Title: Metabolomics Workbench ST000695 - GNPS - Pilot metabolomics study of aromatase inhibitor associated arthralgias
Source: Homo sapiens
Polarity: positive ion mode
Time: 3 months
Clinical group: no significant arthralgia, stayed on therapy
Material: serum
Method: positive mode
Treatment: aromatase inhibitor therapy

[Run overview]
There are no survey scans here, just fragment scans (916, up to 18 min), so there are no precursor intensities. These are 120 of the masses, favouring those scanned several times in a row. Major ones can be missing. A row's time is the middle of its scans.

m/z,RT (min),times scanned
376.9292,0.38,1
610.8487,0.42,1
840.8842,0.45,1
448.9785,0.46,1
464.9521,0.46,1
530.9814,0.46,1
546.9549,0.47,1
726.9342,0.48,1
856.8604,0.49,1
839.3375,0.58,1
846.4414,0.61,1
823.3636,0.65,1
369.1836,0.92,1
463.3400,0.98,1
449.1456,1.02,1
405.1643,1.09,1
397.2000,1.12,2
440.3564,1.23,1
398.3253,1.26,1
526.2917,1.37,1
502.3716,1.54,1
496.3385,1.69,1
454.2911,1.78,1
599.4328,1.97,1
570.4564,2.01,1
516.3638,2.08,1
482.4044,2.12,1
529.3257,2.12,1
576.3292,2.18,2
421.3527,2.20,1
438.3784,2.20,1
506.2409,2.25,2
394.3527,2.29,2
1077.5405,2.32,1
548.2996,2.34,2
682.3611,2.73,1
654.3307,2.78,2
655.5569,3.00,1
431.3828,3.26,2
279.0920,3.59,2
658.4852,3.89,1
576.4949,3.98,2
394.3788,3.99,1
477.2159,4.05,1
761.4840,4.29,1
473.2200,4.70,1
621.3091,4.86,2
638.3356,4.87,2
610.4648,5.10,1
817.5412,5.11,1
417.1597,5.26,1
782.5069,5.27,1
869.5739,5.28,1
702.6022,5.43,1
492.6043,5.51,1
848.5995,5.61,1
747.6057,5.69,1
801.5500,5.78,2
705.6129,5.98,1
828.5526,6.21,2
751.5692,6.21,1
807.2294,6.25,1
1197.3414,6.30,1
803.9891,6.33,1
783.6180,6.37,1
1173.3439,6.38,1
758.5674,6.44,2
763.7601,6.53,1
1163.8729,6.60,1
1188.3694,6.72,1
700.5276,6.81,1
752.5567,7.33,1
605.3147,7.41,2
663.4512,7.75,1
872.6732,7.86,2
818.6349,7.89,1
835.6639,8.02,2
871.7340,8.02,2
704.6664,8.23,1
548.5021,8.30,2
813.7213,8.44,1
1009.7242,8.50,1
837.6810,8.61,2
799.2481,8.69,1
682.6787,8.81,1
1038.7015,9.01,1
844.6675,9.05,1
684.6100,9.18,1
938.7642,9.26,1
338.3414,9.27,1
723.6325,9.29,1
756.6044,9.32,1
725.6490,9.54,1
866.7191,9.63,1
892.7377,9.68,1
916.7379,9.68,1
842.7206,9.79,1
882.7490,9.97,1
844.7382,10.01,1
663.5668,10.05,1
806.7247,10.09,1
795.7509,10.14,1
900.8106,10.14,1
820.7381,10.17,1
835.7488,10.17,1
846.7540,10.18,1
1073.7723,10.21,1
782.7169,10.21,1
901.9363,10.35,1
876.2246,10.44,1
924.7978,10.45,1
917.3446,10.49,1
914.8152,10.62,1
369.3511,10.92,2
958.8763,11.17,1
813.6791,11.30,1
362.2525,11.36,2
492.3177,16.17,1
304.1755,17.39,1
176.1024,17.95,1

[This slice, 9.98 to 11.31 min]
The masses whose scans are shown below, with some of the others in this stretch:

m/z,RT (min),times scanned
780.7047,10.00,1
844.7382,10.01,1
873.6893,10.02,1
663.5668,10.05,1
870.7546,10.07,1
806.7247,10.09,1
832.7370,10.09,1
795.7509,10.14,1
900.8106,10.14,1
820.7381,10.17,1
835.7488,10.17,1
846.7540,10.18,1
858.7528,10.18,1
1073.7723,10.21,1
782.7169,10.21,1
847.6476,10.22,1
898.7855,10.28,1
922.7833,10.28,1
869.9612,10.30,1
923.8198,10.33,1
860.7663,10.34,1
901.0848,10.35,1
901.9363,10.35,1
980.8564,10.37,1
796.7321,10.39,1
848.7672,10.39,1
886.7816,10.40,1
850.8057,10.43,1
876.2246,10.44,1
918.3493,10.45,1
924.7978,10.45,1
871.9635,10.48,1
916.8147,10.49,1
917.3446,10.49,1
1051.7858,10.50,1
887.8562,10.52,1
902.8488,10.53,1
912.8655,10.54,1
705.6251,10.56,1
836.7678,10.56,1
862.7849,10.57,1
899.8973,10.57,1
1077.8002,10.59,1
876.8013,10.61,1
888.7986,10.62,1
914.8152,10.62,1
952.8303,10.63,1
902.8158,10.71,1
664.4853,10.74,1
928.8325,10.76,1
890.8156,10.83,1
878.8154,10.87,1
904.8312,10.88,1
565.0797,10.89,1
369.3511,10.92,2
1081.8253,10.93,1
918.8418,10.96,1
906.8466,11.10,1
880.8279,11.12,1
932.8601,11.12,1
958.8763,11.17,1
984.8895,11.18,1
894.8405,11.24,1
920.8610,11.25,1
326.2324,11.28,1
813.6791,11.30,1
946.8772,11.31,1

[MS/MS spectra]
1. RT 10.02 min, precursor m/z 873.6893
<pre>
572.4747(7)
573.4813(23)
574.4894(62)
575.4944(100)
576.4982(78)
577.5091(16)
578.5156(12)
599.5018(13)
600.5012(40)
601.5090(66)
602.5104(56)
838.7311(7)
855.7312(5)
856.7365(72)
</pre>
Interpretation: The ion is C55H94NaO6+. Another ion of the same compound would help confirm this.

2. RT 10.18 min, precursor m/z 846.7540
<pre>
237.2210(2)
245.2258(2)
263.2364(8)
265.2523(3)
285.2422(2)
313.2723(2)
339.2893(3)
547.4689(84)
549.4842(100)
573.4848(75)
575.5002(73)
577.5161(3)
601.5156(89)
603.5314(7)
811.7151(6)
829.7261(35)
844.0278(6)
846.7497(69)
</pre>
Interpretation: triacylglycerol; TG 50:3; C53H96O6; [M+NH4]+.
Assigned peaks:
m/z 263.2364 C18H31O+
m/z 547.4689 C35H63O4+
m/z 573.4848 C37H65O4+
m/z 575.5002 C37H67O4+
m/z 601.5156 C39H69O4+
m/z 603.5314 C39H71O4+
m/z 811.7151 C53H95O5+ (H2O + NH3 lost)
m/z 829.7261 C53H97O6+ (NH3 lost)
m/z 846.7497 precursor

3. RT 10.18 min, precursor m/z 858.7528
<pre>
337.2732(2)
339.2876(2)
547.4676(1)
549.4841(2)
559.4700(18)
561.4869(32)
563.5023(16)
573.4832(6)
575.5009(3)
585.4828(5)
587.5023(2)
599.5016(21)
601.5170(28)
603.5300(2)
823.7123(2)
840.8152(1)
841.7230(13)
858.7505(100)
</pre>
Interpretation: Level 3: TG 51:4 | C54H96O6 | [M+NH4]+.
Assigned peaks:
m/z 337.2732 C21H37O3+
m/z 339.2876 C21H39O3+
m/z 559.4700 C36H63O4+
m/z 561.4869 C36H65O4+
m/z 563.5023 C36H67O4+
m/z 575.5009 C37H67O4+
m/z 587.5023 C38H67O4+
m/z 599.5016 C39H67O4+
m/z 601.5170 C39H69O4+
m/z 841.7230 C54H97O6+ (NH3 lost)
m/z 858.7505 precursor

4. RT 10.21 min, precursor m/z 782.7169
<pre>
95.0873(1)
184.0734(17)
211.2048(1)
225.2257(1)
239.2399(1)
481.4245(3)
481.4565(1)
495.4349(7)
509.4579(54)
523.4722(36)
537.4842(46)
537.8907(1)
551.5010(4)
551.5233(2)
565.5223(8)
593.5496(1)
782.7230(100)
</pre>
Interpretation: [M+NH4]+ of TG 45:0, C48H92O6 (rule-based lipid annotation). Only the total of carbons and double bonds is known.
Assigned peaks:
m/z 481.4245 C30H57O4+
m/z 509.4579 C32H61O4+
m/z 523.4722 C33H63O4+
m/z 551.5010 C35H67O4+
m/z 565.5223 C36H69O4+
m/z 782.7230 precursor

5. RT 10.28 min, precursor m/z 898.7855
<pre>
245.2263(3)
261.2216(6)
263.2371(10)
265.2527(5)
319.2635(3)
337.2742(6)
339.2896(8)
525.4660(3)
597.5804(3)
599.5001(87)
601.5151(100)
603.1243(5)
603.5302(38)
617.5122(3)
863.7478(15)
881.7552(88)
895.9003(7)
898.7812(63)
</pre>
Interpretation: [M+NH4]+ of TG 54:5, C57H100O6 (rule-based lipid annotation). Only the total of carbons and double bonds is known.
Assigned peaks:
m/z 261.2216 C18H29O+
m/z 263.2371 C18H31O+
m/z 265.2527 C18H33O+
m/z 337.2742 C21H37O3+
m/z 339.2896 C21H39O3+
m/z 599.5001 C39H67O4+
m/z 863.7478 C57H99O5+ (H2O + NH3 lost)
m/z 881.7552 C57H101O6+ (NH3 lost)
m/z 898.7812 precursor

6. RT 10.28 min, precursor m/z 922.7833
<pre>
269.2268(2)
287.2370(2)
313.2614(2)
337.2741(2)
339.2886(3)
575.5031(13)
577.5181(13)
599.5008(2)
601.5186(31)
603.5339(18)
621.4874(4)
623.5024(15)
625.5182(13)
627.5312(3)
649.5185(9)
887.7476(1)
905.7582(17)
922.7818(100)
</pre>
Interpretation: [M+NH4]+ of TG 56:7, C59H100O6 (rule-based lipid annotation). Only the total of carbons and double bonds is known.
Assigned peaks:
m/z 269.2268 C20H29+
m/z 287.2370 C20H31O+
m/z 337.2741 C21H37O3+
m/z 339.2886 C21H39O3+
m/z 575.5031 C37H67O4+
m/z 577.5181 C37H69O4+
m/z 599.5008 C39H67O4+
m/z 601.5186 C39H69O4+
m/z 603.5339 C39H71O4+
m/z 621.4874 C41H65O4+
m/z 623.5024 C41H67O4+
m/z 625.5182 C41H69O4+
m/z 627.5312 C41H71O4+
m/z 649.5185 C43H69O4+
m/z 887.7476 C59H99O5+ (H2O + NH3 lost)
m/z 905.7582 C59H101O6+ (NH3 lost)
m/z 922.7818 precursor

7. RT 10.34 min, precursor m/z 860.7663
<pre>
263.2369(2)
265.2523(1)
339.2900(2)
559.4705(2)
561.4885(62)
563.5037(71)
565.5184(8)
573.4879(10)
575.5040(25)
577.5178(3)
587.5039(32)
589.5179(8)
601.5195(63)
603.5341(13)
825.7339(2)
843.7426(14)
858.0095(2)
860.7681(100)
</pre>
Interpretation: Lipid: TG 51:3 (C54H98O6, [M+NH4]+).
Assigned peaks:
m/z 561.4885 C36H65O4+
m/z 563.5037 C36H67O4+
m/z 565.5184 C36H69O4+
m/z 573.4879 C37H65O4+
m/z 575.5040 C37H67O4+
m/z 577.5178 C37H69O4+
m/z 587.5039 C38H67O4+
m/z 589.5179 C38H69O4+
m/z 601.5195 C39H69O4+
m/z 603.5341 C39H71O4+
m/z 843.7426 C54H99O6+ (NH3 lost)
m/z 860.7681 precursor

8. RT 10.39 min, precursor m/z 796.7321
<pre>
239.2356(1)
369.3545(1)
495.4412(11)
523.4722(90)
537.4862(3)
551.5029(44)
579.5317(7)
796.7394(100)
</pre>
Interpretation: Ion C49H98NO6+, likely [M+NH4]+ of C49H94O6; structure open.
Assigned peaks:
m/z 495.4412 C31H59O4+
m/z 523.4722 C33H63O4+
m/z 551.5029 C35H67O4+
m/z 579.5317 C37H71O4+
m/z 796.7394 precursor

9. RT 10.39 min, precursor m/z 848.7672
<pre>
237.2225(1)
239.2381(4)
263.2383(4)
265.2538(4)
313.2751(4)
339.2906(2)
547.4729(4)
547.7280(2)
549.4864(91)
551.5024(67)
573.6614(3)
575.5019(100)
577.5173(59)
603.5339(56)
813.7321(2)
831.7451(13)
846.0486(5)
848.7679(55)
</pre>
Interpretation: [M+NH4]+ of TG 50:2, C53H98O6 (rule-based lipid annotation).
Assigned peaks:
m/z 239.2381 C16H31O+
m/z 263.2383 C18H31O+
m/z 265.2538 C18H33O+
m/z 313.2751 C19H37O3+
m/z 547.4729 C35H63O4+
m/z 549.4864 C35H65O4+
m/z 551.5024 C35H67O4+
m/z 575.5019 C37H67O4+
m/z 577.5173 C37H69O4+
m/z 603.5339 C39H71O4+
m/z 831.7451 C53H99O6+ (NH3 lost)
m/z 848.7679 precursor

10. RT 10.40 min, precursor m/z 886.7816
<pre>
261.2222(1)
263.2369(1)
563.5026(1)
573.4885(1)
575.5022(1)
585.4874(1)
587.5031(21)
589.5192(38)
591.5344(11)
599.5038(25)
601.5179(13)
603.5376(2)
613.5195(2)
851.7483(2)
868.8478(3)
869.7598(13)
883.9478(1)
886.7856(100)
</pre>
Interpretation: Lipid: TG 53:4 (C56H100O6, [M+NH4]+). Sum composition; the individual chains are not resolved.
Assigned peaks:
m/z 587.5031 C38H67O4+
m/z 589.5192 C38H69O4+
m/z 591.5344 C38H71O4+
m/z 599.5038 C39H67O4+
m/z 601.5179 C39H69O4+
m/z 603.5376 C39H71O4+
m/z 613.5195 C40H69O4+
m/z 851.7483 C56H99O5+ (H2O + NH3 lost)
m/z 869.7598 C56H101O6+ (NH3 lost)
m/z 886.7856 precursor

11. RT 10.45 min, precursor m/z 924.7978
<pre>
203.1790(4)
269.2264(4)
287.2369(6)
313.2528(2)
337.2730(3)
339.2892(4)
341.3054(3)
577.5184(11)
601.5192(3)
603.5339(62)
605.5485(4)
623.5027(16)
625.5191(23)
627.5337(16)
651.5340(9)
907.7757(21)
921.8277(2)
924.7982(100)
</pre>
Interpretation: triacylglycerol; TG 56:6; C59H102O6; [M+NH4]+.
Assigned peaks:
m/z 203.1790 C15H23+
m/z 269.2264 C20H29+
m/z 287.2369 C20H31O+
m/z 337.2730 C21H37O3+
m/z 339.2892 C21H39O3+
m/z 341.3054 C21H41O3+
m/z 577.5184 C37H69O4+
m/z 601.5192 C39H69O4+
m/z 603.5339 C39H71O4+
m/z 605.5485 C39H73O4+
m/z 623.5027 C41H67O4+
m/z 625.5191 C41H69O4+
m/z 627.5337 C41H71O4+
m/z 651.5340 C43H71O4+
m/z 907.7757 C59H103O6+ (NH3 lost)
m/z 924.7982 precursor

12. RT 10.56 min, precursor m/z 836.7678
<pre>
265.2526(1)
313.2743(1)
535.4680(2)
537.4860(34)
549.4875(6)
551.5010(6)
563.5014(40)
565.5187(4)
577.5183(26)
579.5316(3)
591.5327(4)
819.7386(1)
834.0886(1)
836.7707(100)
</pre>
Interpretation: triacylglycerol; TG 49:1; C52H98O6; [M+NH4]+.
Assigned peaks:
m/z 537.4860 C34H65O4+
m/z 549.4875 C35H65O4+
m/z 551.5010 C35H67O4+
m/z 563.5014 C36H67O4+
m/z 565.5187 C36H69O4+
m/z 577.5183 C37H69O4+
m/z 579.5316 C37H71O4+
m/z 591.5327 C38H71O4+
m/z 836.7707 precursor

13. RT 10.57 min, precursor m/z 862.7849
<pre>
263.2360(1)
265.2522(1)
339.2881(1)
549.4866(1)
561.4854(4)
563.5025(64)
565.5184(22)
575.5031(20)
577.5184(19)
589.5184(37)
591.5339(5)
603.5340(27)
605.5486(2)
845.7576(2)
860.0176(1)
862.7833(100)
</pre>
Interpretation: Level 3: TG 51:2 | C54H100O6 | [M+NH4]+. Only the total of carbons and double bonds is known.
Assigned peaks:
m/z 561.4854 C36H65O4+
m/z 563.5025 C36H67O4+
m/z 565.5184 C36H69O4+
m/z 575.5031 C37H67O4+
m/z 577.5184 C37H69O4+
m/z 589.5184 C38H69O4+
m/z 591.5339 C38H71O4+
m/z 603.5340 C39H71O4+
m/z 862.7833 precursor

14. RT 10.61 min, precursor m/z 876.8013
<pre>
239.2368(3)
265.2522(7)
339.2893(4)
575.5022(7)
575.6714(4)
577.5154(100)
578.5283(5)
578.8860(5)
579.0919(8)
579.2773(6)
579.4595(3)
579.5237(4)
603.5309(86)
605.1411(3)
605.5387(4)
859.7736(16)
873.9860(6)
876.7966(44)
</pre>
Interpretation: Lipid: TG 52:2 (C55H102O6, [M+NH4]+).
Assigned peaks:
m/z 265.2522 C18H33O+
m/z 575.5022 C37H67O4+
m/z 859.7736 C55H103O6+ (NH3 lost)
m/z 876.7966 precursor

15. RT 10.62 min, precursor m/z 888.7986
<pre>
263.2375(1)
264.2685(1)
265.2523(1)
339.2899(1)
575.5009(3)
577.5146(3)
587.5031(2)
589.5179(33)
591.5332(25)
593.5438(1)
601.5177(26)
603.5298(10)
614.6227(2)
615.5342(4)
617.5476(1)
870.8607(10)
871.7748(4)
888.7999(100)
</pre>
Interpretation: Level 3: TG 53:3 | C56H102O6 | [M+NH4]+. Only the total of carbons and double bonds is known.
Assigned peaks:
m/z 264.2685 C18H34N+
m/z 575.5009 C37H67O4+
m/z 587.5031 C38H67O4+
m/z 589.5179 C38H69O4+
m/z 591.5332 C38H71O4+
m/z 601.5177 C39H69O4+
m/z 614.6227 C42H80NO+
m/z 615.5342 C40H71O4+
m/z 871.7748 C56H103O6+ (NH3 lost)
m/z 888.7999 precursor

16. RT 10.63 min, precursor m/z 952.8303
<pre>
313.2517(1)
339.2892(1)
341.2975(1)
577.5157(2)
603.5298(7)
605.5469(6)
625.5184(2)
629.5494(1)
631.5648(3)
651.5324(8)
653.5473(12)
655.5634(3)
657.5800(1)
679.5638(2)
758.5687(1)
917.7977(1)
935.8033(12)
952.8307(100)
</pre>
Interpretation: [M+NH4]+ of TG 58:6, C61H106O6 (rule-based lipid annotation). Sum composition; the individual chains are not resolved.
Assigned peaks:
m/z 313.2517 C22H33O+
m/z 339.2892 C21H39O3+
m/z 577.5157 C37H69O4+
m/z 605.5469 C39H73O4+
m/z 625.5184 C41H69O4+
m/z 629.5494 C41H73O4+
m/z 631.5648 C41H75O4+
m/z 651.5324 C43H71O4+
m/z 653.5473 C43H73O4+
m/z 655.5634 C43H75O4+
m/z 657.5800 C43H77O4+
m/z 679.5638 C45H75O4+
m/z 917.7977 C61H105O5+ (H2O + NH3 lost)
m/z 935.8033 C61H107O6+ (NH3 lost)
m/z 952.8307 precursor

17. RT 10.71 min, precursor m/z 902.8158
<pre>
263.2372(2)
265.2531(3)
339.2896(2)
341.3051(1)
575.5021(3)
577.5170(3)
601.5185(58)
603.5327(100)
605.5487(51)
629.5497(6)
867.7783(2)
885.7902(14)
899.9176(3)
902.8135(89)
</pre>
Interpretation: triacylglycerol; TG 54:3; C57H104O6; [M+NH4]+. Only the total of carbons and double bonds is known.
Assigned peaks:
m/z 601.5185 C39H69O4+
m/z 603.5327 C39H71O4+
m/z 605.5487 C39H73O4+
m/z 629.5497 C41H73O4+
m/z 885.7902 C57H105O6+ (NH3 lost)
m/z 902.8135 precursor

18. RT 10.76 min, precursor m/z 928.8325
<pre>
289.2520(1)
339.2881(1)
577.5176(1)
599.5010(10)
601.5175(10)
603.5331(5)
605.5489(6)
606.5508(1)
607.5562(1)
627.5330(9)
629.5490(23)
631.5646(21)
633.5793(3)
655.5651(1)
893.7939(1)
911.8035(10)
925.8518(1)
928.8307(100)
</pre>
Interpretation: Level 3: TG 56:4 | C59H106O6 | [M+NH4]+.
Assigned peaks:
m/z 599.5010 C39H67O4+
m/z 601.5175 C39H69O4+
m/z 603.5331 C39H71O4+
m/z 605.5489 C39H73O4+
m/z 627.5330 C41H71O4+
m/z 629.5490 C41H73O4+
m/z 631.5646 C41H75O4+
m/z 633.5793 C41H77O4+
m/z 655.5651 C43H75O4+
m/z 893.7939 C59H105O5+ (H2O + NH3 lost)
m/z 911.8035 C59H107O6+ (NH3 lost)
m/z 928.8307 precursor

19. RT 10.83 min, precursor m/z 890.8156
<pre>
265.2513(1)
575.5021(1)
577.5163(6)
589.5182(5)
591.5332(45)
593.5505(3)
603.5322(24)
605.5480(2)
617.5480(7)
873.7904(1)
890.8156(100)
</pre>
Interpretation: triacylglycerol; TG 53:2; C56H104O6; [M+NH4]+. Sum composition; the individual chains are not resolved.
Assigned peaks:
m/z 577.5163 C37H69O4+
m/z 589.5182 C38H69O4+
m/z 591.5332 C38H71O4+
m/z 593.5505 C38H73O4+
m/z 603.5322 C39H71O4+
m/z 605.5480 C39H73O4+
m/z 617.5480 C40H73O4+
m/z 890.8156 precursor

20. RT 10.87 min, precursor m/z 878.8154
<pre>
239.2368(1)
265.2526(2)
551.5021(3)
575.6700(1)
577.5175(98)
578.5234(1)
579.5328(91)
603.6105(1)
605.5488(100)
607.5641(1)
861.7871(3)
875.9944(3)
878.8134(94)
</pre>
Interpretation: triacylglycerol; TG 52:1; C55H104O6; [M+NH4]+.
Assigned peaks:
m/z 577.5175 C37H69O4+
m/z 579.5328 C37H71O4+
m/z 605.5488 C39H73O4+
m/z 878.8134 precursor

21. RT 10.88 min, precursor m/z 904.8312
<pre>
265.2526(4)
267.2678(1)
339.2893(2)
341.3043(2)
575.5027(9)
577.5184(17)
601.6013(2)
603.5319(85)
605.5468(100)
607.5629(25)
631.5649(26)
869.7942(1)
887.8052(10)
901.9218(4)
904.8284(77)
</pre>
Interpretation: Lipid: TG 54:2 (C57H106O6, [M+NH4]+). Only the total of carbons and double bonds is known.
Assigned peaks:
m/z 265.2526 C18H33O+
m/z 575.5027 C37H67O4+
m/z 577.5184 C37H69O4+
m/z 603.5319 C39H71O4+
m/z 605.5468 C39H73O4+
m/z 607.5629 C39H75O4+
m/z 631.5649 C41H75O4+
m/z 887.8052 C57H107O6+ (NH3 lost)
m/z 904.8284 precursor

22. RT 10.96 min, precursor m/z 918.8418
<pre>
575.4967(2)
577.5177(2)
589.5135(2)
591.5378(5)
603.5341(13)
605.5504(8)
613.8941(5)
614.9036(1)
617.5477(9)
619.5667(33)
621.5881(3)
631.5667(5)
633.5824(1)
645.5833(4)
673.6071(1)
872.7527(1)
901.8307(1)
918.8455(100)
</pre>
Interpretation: Level 3: TG 55:2 | C58H108O6 | [M+NH4]+.
Assigned peaks:
m/z 577.5177 C37H69O4+
m/z 591.5378 C38H71O4+
m/z 603.5341 C39H71O4+
m/z 605.5504 C39H73O4+
m/z 617.5477 C40H73O4+
m/z 619.5667 C40H75O4+
m/z 631.5667 C41H75O4+
m/z 645.5833 C42H77O4+
m/z 918.8455 precursor

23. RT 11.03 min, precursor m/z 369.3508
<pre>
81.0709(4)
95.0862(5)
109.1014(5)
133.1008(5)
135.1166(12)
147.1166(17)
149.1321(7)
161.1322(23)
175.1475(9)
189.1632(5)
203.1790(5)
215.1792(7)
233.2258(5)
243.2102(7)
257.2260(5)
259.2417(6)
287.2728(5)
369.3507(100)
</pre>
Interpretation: The ion is C27H45+.
Assigned peaks:
m/z 81.0709 C6H9+
m/z 95.0862 C7H11+
m/z 109.1014 C8H13+
m/z 133.1008 C10H13+
m/z 135.1166 C10H15+
m/z 147.1166 C11H15+
m/z 149.1321 C11H17+
m/z 161.1322 C12H17+
m/z 175.1475 C13H19+
m/z 189.1632 C14H21+
m/z 203.1790 C15H23+
m/z 215.1792 C16H23+
m/z 233.2258 C17H29+
m/z 243.2102 C18H27+
m/z 257.2260 C19H29+
m/z 259.2417 C19H31+
m/z 287.2728 C21H35+ (C6H10 lost)
m/z 369.3507 precursor

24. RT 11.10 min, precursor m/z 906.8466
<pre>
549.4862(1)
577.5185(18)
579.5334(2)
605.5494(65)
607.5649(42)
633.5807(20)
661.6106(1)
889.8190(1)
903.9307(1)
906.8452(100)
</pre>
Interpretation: triacylglycerol; TG 54:1; C57H108O6; [M+NH4]+. Only the total of carbons and double bonds is known.
Assigned peaks:
m/z 577.5185 C37H69O4+
m/z 605.5494 C39H73O4+
m/z 607.5649 C39H75O4+
m/z 633.5807 C41H77O4+
m/z 906.8452 precursor

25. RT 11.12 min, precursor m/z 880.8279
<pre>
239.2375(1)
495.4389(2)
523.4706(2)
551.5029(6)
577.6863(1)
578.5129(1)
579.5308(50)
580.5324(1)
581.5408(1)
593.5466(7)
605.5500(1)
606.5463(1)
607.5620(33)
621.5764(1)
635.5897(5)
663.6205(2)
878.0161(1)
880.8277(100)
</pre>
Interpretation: Lipid: TG 52:0 (C55H106O6, [M+NH4]+).
Assigned peaks:
m/z 523.4706 C33H63O4+
m/z 551.5029 C35H67O4+
m/z 880.8277 precursor

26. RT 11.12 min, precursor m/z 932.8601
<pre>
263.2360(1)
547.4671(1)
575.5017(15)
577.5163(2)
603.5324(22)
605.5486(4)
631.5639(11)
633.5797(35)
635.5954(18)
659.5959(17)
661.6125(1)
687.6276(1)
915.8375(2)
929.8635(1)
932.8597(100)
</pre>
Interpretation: triacylglycerol; TG 56:2; C59H110O6; [M+NH4]+. Sum composition; the individual chains are not resolved.
Assigned peaks:
m/z 575.5017 C37H67O4+
m/z 577.5163 C37H69O4+
m/z 603.5324 C39H71O4+
m/z 605.5486 C39H73O4+
m/z 631.5639 C41H75O4+
m/z 633.5797 C41H77O4+
m/z 635.5954 C41H79O4+
m/z 659.5959 C43H79O4+
m/z 915.8375 C59H111O6+ (NH3 lost)
m/z 932.8597 precursor

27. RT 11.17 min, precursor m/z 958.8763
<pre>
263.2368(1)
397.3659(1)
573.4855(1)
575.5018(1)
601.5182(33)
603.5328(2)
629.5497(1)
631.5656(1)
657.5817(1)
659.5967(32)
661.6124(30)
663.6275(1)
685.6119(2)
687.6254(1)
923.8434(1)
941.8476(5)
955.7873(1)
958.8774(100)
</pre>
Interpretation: Level 3: TG 58:3 | C61H112O6 | [M+NH4]+.
Assigned peaks:
m/z 573.4855 C37H65O4+
m/z 601.5182 C39H69O4+
m/z 603.5328 C39H71O4+
m/z 659.5967 C43H79O4+
m/z 661.6124 C43H81O4+
m/z 663.6275 C43H83O4+
m/z 685.6119 C45H81O4+
m/z 941.8476 C61H113O6+ (NH3 lost)
m/z 958.8774 precursor

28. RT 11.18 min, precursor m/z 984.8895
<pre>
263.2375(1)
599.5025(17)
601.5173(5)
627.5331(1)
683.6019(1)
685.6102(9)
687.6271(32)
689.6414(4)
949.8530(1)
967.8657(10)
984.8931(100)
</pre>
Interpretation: Level 3: TG 60:4 | C63H114O6 | [M+NH4]+.
Assigned peaks:
m/z 599.5025 C39H67O4+
m/z 601.5173 C39H69O4+
m/z 685.6102 C45H81O4+
m/z 687.6271 C45H83O4+
m/z 689.6414 C45H85O4+
m/z 967.8657 C63H115O6+ (NH3 lost)
m/z 984.8931 precursor

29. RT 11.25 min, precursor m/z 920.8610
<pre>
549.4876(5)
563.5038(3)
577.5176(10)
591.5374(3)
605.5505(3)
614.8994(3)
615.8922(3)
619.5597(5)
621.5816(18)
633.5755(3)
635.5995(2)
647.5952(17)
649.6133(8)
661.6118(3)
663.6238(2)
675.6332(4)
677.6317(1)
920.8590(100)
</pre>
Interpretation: triacylglycerol; TG 55:1; C58H110O6; [M+NH4]+. Only the total of carbons and double bonds is known.
Assigned peaks:
m/z 549.4876 C35H65O4+
m/z 563.5038 C36H67O4+
m/z 577.5176 C37H69O4+
m/z 591.5374 C38H71O4+
m/z 605.5505 C39H73O4+
m/z 621.5816 C40H77O4+
m/z 635.5995 C41H79O4+
m/z 647.5952 C42H79O4+
m/z 649.6133 C42H81O4+
m/z 661.6118 C43H81O4+
m/z 675.6332 C44H83O4+
m/z 920.8590 precursor

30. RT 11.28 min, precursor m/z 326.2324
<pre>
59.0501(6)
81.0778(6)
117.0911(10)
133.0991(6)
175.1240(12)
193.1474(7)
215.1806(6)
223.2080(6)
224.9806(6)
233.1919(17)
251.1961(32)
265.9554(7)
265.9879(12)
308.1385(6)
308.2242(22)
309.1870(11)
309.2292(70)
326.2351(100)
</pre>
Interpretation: The ion is C18H32NO4+. May be an in-source fragment.
Assigned peaks:
m/z 59.0501 C3H7O+
m/z 117.0911 C6H13O2+
m/z 193.1474 C12H19NO+•
m/z 215.1806 C16H23+
m/z 233.1919 C16H25O+ (C2H7NO3 lost)
m/z 308.2242 C18H30NO3+ (H2O lost)
m/z 309.2292 C18H31NO3+•
m/z 326.2351 precursor

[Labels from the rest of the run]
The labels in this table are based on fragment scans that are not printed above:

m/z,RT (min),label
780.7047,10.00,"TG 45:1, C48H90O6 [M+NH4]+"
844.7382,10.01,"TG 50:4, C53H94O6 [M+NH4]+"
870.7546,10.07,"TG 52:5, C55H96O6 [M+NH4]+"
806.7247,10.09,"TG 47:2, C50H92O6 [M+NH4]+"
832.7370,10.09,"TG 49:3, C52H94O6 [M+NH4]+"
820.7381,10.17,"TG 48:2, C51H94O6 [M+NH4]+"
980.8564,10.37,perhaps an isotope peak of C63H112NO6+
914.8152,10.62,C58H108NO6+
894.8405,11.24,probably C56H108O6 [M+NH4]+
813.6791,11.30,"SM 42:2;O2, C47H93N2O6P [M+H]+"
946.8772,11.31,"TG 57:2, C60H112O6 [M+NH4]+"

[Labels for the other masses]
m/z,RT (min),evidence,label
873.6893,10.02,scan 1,probably C55H94NaO6+
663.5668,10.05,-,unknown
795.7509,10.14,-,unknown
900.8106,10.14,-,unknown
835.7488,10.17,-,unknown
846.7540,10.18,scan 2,"TG 50:3, C53H96O6 [M+NH4]+"
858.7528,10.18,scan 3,"TG 51:4, C54H96O6 [M+NH4]+"
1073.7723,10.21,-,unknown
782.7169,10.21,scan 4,"TG 45:0, C48H92O6 [M+NH4]+"
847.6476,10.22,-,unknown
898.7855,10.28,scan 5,"TG 54:5, C57H100O6 [M+NH4]+"
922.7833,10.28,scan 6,"TG 56:7, C59H100O6 [M+NH4]+"
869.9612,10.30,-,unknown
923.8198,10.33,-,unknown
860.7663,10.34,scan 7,"TG 51:3, C54H98O6 [M+NH4]+"
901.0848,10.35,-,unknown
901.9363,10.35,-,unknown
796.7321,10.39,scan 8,probably C49H94O6 [M+NH4]+
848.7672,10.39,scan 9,"TG 50:2, C53H98O6 [M+NH4]+"
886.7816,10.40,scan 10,"TG 53:4, C56H100O6 [M+NH4]+"
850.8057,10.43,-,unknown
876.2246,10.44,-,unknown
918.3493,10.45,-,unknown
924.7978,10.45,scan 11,"TG 56:6, C59H102O6 [M+NH4]+"
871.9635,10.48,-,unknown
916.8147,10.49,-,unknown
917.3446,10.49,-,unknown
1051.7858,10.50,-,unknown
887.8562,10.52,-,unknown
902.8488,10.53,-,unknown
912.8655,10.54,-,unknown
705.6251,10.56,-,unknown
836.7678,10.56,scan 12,"TG 49:1, C52H98O6 [M+NH4]+"
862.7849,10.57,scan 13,"TG 51:2, C54H100O6 [M+NH4]+"
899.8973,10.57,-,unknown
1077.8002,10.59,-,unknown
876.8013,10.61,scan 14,"TG 52:2, C55H102O6 [M+NH4]+"
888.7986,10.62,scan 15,"TG 53:3, C56H102O6 [M+NH4]+"
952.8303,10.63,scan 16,"TG 58:6, C61H106O6 [M+NH4]+"
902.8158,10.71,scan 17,"TG 54:3, C57H104O6 [M+NH4]+"
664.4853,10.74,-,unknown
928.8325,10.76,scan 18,"TG 56:4, C59H106O6 [M+NH4]+"
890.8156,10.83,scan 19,"TG 53:2, C56H104O6 [M+NH4]+"
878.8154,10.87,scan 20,"TG 52:1, C55H104O6 [M+NH4]+"
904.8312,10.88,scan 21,"TG 54:2, C57H106O6 [M+NH4]+"
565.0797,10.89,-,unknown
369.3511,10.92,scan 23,C27H45+
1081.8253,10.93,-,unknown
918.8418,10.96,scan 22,"TG 55:2, C58H108O6 [M+NH4]+"
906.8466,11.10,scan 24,"TG 54:1, C57H108O6 [M+NH4]+"
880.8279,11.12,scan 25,"TG 52:0, C55H106O6 [M+NH4]+"
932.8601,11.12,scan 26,"TG 56:2, C59H110O6 [M+NH4]+"
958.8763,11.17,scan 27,"TG 58:3, C61H112O6 [M+NH4]+"
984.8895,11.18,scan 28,"TG 60:4, C63H114O6 [M+NH4]+"
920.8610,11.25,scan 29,"TG 55:1, C58H110O6 [M+NH4]+"
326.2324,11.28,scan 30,C18H32NO4+